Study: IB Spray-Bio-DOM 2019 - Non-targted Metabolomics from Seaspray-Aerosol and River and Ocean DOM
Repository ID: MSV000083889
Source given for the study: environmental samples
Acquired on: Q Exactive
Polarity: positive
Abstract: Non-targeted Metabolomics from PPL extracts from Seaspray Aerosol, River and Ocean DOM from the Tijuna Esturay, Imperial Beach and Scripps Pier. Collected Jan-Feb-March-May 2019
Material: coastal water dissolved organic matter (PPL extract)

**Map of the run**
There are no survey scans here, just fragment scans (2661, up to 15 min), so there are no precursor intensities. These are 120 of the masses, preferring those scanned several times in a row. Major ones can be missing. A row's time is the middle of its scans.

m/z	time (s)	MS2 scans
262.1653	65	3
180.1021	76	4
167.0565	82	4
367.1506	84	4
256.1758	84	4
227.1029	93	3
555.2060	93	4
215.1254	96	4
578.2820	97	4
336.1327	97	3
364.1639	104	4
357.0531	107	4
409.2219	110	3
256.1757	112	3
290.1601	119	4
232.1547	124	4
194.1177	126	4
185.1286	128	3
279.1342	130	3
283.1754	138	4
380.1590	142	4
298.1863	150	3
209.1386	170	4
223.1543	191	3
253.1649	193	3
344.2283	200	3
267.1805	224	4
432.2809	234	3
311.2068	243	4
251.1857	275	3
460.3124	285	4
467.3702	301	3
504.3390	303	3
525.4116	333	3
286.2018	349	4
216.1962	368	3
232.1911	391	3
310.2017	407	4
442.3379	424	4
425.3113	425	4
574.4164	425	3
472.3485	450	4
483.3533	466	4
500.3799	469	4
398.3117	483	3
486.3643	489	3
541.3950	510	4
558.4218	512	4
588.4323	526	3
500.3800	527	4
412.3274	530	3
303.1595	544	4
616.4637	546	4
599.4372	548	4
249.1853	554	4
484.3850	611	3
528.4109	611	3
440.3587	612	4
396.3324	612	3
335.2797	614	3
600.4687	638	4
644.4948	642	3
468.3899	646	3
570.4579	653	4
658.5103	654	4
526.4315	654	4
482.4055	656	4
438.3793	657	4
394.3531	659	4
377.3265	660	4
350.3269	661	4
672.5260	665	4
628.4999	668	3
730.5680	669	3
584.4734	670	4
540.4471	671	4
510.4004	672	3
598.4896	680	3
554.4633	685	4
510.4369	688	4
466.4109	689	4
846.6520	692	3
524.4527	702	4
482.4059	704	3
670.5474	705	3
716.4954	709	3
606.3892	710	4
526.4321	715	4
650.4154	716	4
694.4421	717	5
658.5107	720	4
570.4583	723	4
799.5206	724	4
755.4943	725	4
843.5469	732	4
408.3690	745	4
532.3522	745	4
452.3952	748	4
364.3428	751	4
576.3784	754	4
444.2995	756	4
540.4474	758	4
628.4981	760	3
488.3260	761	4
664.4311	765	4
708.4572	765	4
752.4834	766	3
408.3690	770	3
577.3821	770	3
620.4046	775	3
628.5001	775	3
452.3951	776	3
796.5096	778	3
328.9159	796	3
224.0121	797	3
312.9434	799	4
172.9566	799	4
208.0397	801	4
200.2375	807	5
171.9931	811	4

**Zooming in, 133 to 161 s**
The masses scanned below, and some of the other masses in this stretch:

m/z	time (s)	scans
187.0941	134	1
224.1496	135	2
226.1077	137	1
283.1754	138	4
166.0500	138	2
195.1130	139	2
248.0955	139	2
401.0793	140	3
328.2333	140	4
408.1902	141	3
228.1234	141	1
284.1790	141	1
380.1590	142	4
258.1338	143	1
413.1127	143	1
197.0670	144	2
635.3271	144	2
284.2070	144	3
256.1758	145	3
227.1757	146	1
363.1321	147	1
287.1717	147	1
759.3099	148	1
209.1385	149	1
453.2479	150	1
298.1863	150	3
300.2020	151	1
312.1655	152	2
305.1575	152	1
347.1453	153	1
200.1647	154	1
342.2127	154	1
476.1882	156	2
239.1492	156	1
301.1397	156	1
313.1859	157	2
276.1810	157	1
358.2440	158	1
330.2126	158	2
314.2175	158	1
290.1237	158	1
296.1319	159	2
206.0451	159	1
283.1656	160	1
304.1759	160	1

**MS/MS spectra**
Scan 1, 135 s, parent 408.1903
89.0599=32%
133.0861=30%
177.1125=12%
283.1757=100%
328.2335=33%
Precursor loses SO3 to 328.2335. Low-mass fragments fit 89.0599 C4H9O2+. Possible markers: 89.0599 (polyethylene glycol unit).

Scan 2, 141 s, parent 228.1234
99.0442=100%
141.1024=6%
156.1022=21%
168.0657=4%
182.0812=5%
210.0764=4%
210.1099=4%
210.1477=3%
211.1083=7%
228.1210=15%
Ion C11H18NO4+, likely [M+H]+ of C11H17NO4; structure open.
Peaks: 228.1210 precursor; 182.0812 C9H12NO3+ (C2H6O lost); 168.0657 C8H10NO3+ (C3H8O lost); 156.1022 C8H14NO2+ (C3H4O2 lost); 99.0442 C5H7O2+

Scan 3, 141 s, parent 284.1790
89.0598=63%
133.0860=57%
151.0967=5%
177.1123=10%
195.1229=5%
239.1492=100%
[M+H]+ of C12H26O7; best candidate, uncertain: Hexaethylene glycol, OCCOCCOCCOCCOCCOCCO. The selected precursor is its M+1 isotope peak.

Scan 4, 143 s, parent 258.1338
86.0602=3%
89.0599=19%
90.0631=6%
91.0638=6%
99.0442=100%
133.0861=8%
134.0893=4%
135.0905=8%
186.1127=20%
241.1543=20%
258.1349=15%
Ion C12H20NO5+, likely [M+H]+ of C12H19NO5; structure open.
Possible structures for C12H19NO5 [M+H]+ (probability): C=CC(=O)OCCN(CCO)CCOC(=O)C=C: 0.41; C=CC(=O)OC(C)N(C(C)O)C(C)OC(=O)C=C: 0.03; not listed: 0.56
Peaks: 258.1349 precursor; 186.1127 C9H16NO3+ (C3H4O2 lost); 99.0442 C5H7O2+; 89.0599 C4H9O2+

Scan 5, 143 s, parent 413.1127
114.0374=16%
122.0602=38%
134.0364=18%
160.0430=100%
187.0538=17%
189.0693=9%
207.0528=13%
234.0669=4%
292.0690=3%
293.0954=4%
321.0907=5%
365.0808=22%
Tentative formulas, best first: C16H21N4O7S+, score 0.53. Top candidate: [M+H]+ of C16H20N4O7S. Under C16H21N4O7S+: fragments: 321.0907 C15H17N2O4S+, 160.0430 C6H10NO2S+, 122.0602 C7H8NO+, 114.0374 C5H8NS+.

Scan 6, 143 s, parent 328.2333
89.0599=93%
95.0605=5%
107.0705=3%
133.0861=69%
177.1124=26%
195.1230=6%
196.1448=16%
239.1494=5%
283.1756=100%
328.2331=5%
[M+NH4]+ of C14H30O7; best candidate, uncertain: CCOCCOCCOCCOCCOCCOCCO. Likely class: Organooxygen compounds.
Possible structures for C14H30O7 [M+NH4]+ (probability): CCOCCOCCOCCOCCOCCOCCO: 0.62; not listed: 0.38
Peaks: 328.2331 precursor; 283.1756 C12H27O7+ (C2H7N lost); 239.1494 C10H23O6+ (C4H11NO lost); 195.1230 C8H19O5+; 177.1124 C8H17O4+; 89.0599 C4H9O2+

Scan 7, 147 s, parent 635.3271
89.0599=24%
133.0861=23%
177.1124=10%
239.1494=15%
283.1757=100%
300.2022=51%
Low-mass fragments fit 89.0599 C4H9O2+. Possible markers: 89.0599 (polyethylene glycol unit).

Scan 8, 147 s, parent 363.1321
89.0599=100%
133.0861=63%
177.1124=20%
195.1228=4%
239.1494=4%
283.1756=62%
Composition C12H27O10S+; not identified further. This ion alone may not settle the call.
Peaks: 283.1756 C12H27O7+ (SO3 lost); 239.1494 C10H23O6+; 195.1228 C8H19O5+; 177.1124 C8H17O4+; 89.0599 C4H9O2+

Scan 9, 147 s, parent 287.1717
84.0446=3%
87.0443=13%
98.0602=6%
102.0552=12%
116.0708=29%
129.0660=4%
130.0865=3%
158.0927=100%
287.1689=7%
Ion C12H23N4O4+, likely [M+H]+ of C12H22N4O4; structure open. Likely class: Carboxylic acids and derivatives. A better scan would help confirm this.
Peaks: 287.1689 precursor; 158.0927 C6H12N3O2+; 129.0660 C5H9N2O2+; 116.0708 C5H10NO2+; 102.0552 C4H8NO2+; 98.0602 C5H8NO+; 87.0443 C4H7O2+

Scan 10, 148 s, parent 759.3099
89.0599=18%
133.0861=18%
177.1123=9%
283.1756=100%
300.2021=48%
Low-mass fragments fit 89.0599 C4H9O2+. Possible markers: 89.0599 (polyethylene glycol unit).

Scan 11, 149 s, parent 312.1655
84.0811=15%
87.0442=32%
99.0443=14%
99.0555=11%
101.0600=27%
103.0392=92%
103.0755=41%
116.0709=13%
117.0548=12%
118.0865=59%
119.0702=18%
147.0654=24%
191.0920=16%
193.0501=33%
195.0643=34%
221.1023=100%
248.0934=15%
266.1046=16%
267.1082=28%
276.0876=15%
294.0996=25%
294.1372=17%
Best ion formula, uncertain: C12H26NO8+.
Peaks: 267.1082 C10H19O8+ (C2H7N lost); 221.1023 C9H17O6+ (C3H9NO2 lost); 191.0920 C8H15O5+; 147.0654 C6H11O4+; 119.0702 C5H11O3+; 117.0548 C5H9O3+; 103.0755 C5H11O2+; 103.0392 C4H7O3+; 101.0600 C5H9O2+; 99.0443 C5H7O2+; 87.0442 C4H7O2+

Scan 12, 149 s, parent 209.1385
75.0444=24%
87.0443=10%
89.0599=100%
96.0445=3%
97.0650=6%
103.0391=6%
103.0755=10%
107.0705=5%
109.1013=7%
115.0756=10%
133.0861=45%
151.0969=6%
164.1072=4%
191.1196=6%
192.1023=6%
Ion C9H21O5+, likely [M+H]+ of C9H20O5; structure open.
Peaks: 151.0969 C6H15O4+ (C3H6O lost); 115.0756 C6H11O2+; 109.1013 C8H13+; 107.0705 C4H11O3+; 103.0755 C5H11O2+; 103.0391 C4H7O3+; 97.0650 C6H9O+; 89.0599 C4H9O2+; 87.0443 C4H7O2+; 75.0444 C3H7O2+

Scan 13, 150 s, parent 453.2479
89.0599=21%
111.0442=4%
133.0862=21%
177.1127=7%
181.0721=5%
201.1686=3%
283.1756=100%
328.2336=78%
Low-mass fragments fit 89.0599 C4H9O2+. Possible markers: 89.0599 (polyethylene glycol unit).

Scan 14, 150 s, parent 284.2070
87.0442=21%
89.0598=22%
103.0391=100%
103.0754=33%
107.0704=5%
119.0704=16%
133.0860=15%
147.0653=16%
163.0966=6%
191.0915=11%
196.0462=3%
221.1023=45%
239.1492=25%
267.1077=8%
Best ion formula, uncertain: C12H30NO6+.
Peaks: 239.1492 C10H23O6+ (C2H7N lost); 147.0653 C6H11O4+; 119.0704 C5H11O3+; 107.0704 C4H11O3+; 103.0754 C5H11O2+; 103.0391 C4H7O3+; 89.0598 C4H9O2+; 87.0442 C4H7O2+

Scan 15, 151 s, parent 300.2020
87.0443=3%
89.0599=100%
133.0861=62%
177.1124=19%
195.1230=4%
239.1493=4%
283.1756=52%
[M+NH4]+ of C12H26O7, probably Hexaethylene glycol, OCCOCCOCCOCCOCCOCCO. Likely class: Organooxygen compounds.
Possible structures for C12H26O7 [M+NH4]+ (probability): Hexaethylene glycol, OCCOCCOCCOCCOCCOCCO: 0.77; not listed: 0.23
Peaks: 283.1756 C12H27O7+ (NH3 lost); 89.0599 C4H9O2+

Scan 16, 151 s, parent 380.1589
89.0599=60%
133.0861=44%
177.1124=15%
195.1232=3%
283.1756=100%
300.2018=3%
[M+NH4]+ of C12H26O10S; best candidate, uncertain: O=S(=O)(O)OCCOCCOCCOCCOCCOCCO. Likely class: Organic sulfuric acids and derivatives.
Possible structures for C12H26O10S [M+NH4]+ (probability): O=S(=O)(O)OCCOCCOCCOCCOCCOCCO: 0.63; not listed: 0.37
Peaks: 283.1756 C12H27O7+ (H3NO3S lost); 177.1124 C8H17O4+; 89.0599 C4H9O2+

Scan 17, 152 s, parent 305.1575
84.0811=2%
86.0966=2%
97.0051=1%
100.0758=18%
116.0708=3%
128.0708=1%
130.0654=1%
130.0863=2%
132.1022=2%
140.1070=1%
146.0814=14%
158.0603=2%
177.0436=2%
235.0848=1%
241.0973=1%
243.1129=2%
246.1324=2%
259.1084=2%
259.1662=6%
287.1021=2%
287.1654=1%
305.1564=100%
Composition C12H26NaO7+; not identified further. This ion alone may not settle the call.

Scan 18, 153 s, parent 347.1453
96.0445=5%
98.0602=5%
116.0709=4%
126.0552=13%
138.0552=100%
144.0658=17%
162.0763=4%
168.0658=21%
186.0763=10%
[M+H-H2O]+ of C14H24N2O9; best candidate, uncertain: (NAM)-A, CC(=O)NC1C(O)OC(CO)C(O)C1OC(C)C(=O)NC(C)C(=O)O. Likely class: Organooxygen compounds.
Possible structures for C14H24N2O9 [M+H-H2O]+ (probability): (NAM)-A, CC(=O)NC1C(O)OC(CO)C(O)C1OC(C)C(=O)NC(C)C(=O)O: 0.51; not listed: 0.49
Peaks: 186.0763 C8H12NO4+; 168.0658 C8H10NO3+; 162.0763 C6H12NO4+; 144.0658 C6H10NO3+; 138.0552 C7H8NO2+; 126.0552 C6H8NO2+; 98.0602 C5H8NO+; 96.0445 C5H6NO+

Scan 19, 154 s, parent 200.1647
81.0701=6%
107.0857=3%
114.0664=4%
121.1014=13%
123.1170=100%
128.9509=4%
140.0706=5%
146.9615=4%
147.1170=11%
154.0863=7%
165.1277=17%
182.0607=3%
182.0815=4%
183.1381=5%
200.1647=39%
Composition C11H22NO2+; not identified further.
Peaks: 200.1647 precursor; 183.1381 C11H19O2+ (NH3 lost); 165.1277 C11H17O+ (H2O + NH3 lost); 147.1170 C11H15+ (2 H2O + NH3 lost); 123.1170 C9H15+ (C2H7NO2 lost); 121.1014 C9H13+; 81.0701 C6H9+

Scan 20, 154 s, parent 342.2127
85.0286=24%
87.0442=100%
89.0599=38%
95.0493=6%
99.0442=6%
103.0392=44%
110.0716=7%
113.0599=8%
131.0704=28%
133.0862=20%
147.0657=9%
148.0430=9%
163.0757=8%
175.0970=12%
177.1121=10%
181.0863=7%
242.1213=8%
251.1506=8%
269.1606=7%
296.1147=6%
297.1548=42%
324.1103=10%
Ion C14H32NO8+, likely [M+NH4]+ of C14H28O8; structure open.
Possible structures for C14H28O8 [M+NH4]+ (probability): CCOC(=O)COCCOCCOCCOCCOCCO: 0.12; formylmethyl hexaethylene glycol, O=CCOCCOCCOCCOCCOCCOCCO: 0.09; not listed: 0.79
Peaks: 297.1548 C12H25O8+ (C2H7N lost); 269.1606 C11H25O7+ (C3H7NO lost); 181.0863 C10H13O3+; 177.1121 C8H17O4+; 175.0970 C8H15O4+; 163.0757 C10H11O2+; 147.0657 C6H11O4+; 131.0704 C6H11O3+; 113.0599 C6H9O2+; 103.0392 C4H7O3+; 99.0442 C5H7O2+; 95.0493 C6H7O+; 89.0599 C4H9O2+; 87.0442 C4H7O2+; 85.0286 C4H5O2+

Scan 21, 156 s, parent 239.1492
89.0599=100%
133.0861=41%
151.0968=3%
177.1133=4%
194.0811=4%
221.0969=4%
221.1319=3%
[M+H]+ of C10H22O6; a weak lead is pentaethylene glycol, OCCOCCOCCOCCOCCO or something close to it. Likely class: Organooxygen compounds.
Possible structures for C10H22O6 [M+H]+ (probability): pentaethylene glycol, OCCOCCOCCOCCOCCO: 0.43; not listed: 0.57
Peaks: 177.1133 C8H17O4+ (C2H6O2 lost); 89.0599 C4H9O2+

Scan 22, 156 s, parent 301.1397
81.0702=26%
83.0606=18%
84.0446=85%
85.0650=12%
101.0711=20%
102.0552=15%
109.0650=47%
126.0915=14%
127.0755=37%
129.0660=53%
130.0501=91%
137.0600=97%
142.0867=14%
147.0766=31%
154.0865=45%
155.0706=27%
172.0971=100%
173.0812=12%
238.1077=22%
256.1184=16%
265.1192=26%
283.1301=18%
Composition C13H21N2O6+; not identified further. Likely class: Carboxylic acids and derivatives.
Peaks: 283.1301 C13H19N2O5+ (H2O lost); 265.1192 C13H17N2O4+ (2 H2O lost); 256.1184 C12H18NO5+ (CH3NO lost); 238.1077 C12H16NO4+ (CH5NO2 lost); 173.0812 C8H13O4+; 172.0971 C8H14NO3+; 155.0706 C8H11O3+; 154.0865 C8H12NO2+; 147.0766 C5H11N2O3+; 142.0867 C7H12NO2+; 137.0600 C8H9O2+; 130.0501 C5H8NO3+; 129.0660 C5H9N2O2+; 127.0755 C7H11O2+; 126.0915 C7H12NO+; 109.0650 C7H9O+; 102.0552 C4H8NO2+; 101.0711 C4H9N2O+; 85.0650 C5H9O+; 84.0446 C4H6NO+; 83.0606 C4H7N2+; 81.0702 C6H9+

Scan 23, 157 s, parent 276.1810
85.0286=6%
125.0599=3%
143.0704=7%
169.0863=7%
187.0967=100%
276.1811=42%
Best ion formula, uncertain: C13H26NO5+. This spectrum alone may not be enough to confirm it.
Peaks: 276.1811 precursor; 187.0967 C9H15O4+ (C4H11NO lost); 143.0704 C7H11O3+; 85.0286 C4H5O2+

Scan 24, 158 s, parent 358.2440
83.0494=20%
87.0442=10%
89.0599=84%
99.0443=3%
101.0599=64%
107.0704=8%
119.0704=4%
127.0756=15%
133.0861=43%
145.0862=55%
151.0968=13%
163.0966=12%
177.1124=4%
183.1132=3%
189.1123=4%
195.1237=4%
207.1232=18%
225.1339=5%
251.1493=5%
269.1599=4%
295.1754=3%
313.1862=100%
Ion C15H36NO8+, likely [M+NH4]+ of C15H32O8; structure open.
Peaks: 313.1862 C13H29O8+ (C2H7N lost); 269.1599 C11H25O7+ (C4H11NO lost); 225.1339 C9H21O6+; 189.1123 C9H17O4+; 177.1124 C8H17O4+; 163.0966 C7H15O4+; 151.0968 C6H15O4+; 145.0862 C7H13O3+; 127.0756 C7H11O2+; 107.0704 C4H11O3+; 101.0599 C5H9O2+; 89.0599 C4H9O2+; 87.0442 C4H7O2+; 83.0494 C5H7O+

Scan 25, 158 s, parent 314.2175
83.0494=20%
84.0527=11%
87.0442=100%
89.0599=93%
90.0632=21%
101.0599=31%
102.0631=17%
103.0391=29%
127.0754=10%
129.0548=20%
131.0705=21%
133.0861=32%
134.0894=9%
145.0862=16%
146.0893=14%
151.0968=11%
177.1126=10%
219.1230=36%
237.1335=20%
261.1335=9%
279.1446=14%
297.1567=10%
Best ion formula, uncertain: C13H32NO7+.
Peaks: 237.1335 C10H21O6+; 219.1230 C10H19O5+; 151.0968 C6H15O4+; 145.0862 C7H13O3+; 131.0705 C6H11O3+; 129.0548 C6H9O3+; 127.0754 C7H11O2+; 103.0391 C4H7O3+; 101.0599 C5H9O2+; 89.0599 C4H9O2+; 87.0442 C4H7O2+; 83.0494 C5H7O+

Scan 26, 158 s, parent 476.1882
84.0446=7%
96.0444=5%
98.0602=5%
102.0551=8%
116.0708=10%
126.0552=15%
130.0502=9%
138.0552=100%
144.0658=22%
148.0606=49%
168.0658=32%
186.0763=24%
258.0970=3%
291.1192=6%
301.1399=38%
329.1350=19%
Neutral formula C19H29N3O11 ([M+H]+); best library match (anNAM)-Ae, SMILES CC(=O)NC1C2OCC(O2)C(O)C1OC(C)C(=O)NC(C)C(=O)NC(CCC(=O)O)C(=O)O. Belongs to Carboxylic acids and derivatives.
Peaks: 329.1350 C14H21N2O7+; 301.1399 C13H21N2O6+; 258.0970 C11H16NO6+; 186.0763 C8H12NO4+; 168.0658 C8H10NO3+; 148.0606 C5H10NO4+; 144.0658 C6H10NO3+; 138.0552 C7H8NO2+; 130.0502 C5H8NO3+; 126.0552 C6H8NO2+; 116.0708 C5H10NO2+; 102.0551 C4H8NO2+; 98.0602 C5H8NO+

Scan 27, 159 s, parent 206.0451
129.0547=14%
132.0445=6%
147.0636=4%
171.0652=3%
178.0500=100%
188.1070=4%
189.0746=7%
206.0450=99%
[M+H]+ of C10H7NO4, probably xanthurenic acid, O=C(O)c1cc(O)c2cccc(O)c2n1. Likely class: Quinolines and derivatives. A better scan would help confirm this.
Possible structures for C10H7NO4 [M+H]+ (probability): xanthurenic acid, O=C(O)c1cc(O)c2cccc(O)c2n1: 0.70; not listed: 0.30
Peaks: 206.0450 precursor; 178.0500 C9H8NO3+ (CO lost); 132.0445 C8H6NO+ (C2H2O3 lost)

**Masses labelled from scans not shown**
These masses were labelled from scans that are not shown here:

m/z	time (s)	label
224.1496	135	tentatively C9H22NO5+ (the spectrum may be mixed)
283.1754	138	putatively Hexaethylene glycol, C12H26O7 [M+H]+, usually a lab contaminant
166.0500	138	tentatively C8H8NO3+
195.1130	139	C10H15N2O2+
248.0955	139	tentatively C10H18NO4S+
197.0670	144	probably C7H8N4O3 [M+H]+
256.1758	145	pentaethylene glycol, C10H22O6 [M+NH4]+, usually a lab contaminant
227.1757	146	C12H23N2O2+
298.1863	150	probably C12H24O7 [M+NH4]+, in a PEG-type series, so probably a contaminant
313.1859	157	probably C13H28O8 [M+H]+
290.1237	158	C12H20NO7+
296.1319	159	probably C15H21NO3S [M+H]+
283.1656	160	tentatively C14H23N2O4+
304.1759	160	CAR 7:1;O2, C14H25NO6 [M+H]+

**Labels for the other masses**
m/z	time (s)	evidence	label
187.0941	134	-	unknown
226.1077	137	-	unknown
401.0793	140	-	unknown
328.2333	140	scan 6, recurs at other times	tentatively CCOCCOCCOCCOCCOCCOCCO, C14H30O7 [M+NH4]+, usually a lab contaminant (perhaps background, or a peak's tail)
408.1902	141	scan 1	unknown
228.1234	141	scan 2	probably C11H17NO4 [M+H]+
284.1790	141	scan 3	perhaps an isotope peak of C12H27O7+
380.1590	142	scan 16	tentatively O=S(=O)(O)OCCOCCOCCOCCOCCOCCO, C12H26O10S [M+NH4]+, usually a lab contaminant
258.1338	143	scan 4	probably C12H19NO5 [M+H]+
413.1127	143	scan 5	unknown
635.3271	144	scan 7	unknown
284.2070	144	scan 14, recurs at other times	tentatively C12H30NO6+ (perhaps background, or a peak's tail)
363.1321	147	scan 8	probably C12H27O10S+, in a PEG-type series, so probably a contaminant
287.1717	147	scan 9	probably C12H22N4O4 [M+H]+
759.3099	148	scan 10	unknown
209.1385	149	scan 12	probably C9H20O5 [M+H]+
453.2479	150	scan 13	unknown
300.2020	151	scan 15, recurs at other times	likely Hexaethylene glycol, C12H26O7 [M+NH4]+, usually a lab contaminant (perhaps background, or a peak's tail)
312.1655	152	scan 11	tentatively C12H26NO8+
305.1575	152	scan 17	probably C12H26NaO7+
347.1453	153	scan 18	tentatively (NAM)-A, C14H24N2O9 [M+H-H2O]+
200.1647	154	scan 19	C11H22NO2+
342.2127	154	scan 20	probably C14H28O8 [M+NH4]+, in a PEG-type series, so probably a contaminant
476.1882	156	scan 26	putatively (anNAM)-Ae, C19H29N3O11 [M+H]+
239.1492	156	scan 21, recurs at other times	tentatively pentaethylene glycol or an isomer, C10H22O6 [M+H]+, usually a lab contaminant (perhaps background, or a peak's tail)
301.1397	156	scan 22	C13H21N2O6+
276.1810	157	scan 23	tentatively C13H26NO5+
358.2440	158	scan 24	probably C15H32O8 [M+NH4]+, in a PEG-type series, so probably a contaminant
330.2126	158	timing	probably [M+NH4]+ of the molecule that gives 313.1859 (C13H28O8)
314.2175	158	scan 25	tentatively C13H32NO7+, in a PEG-type series, so probably a contaminant
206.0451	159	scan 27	likely xanthurenic acid, C10H7NO4 [M+H]+

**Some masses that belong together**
- At 157 s, 2 masses probably come from one molecule, C13H28O8: 313.1859 [M+H]+ and 330.2126 [M+NH4]+.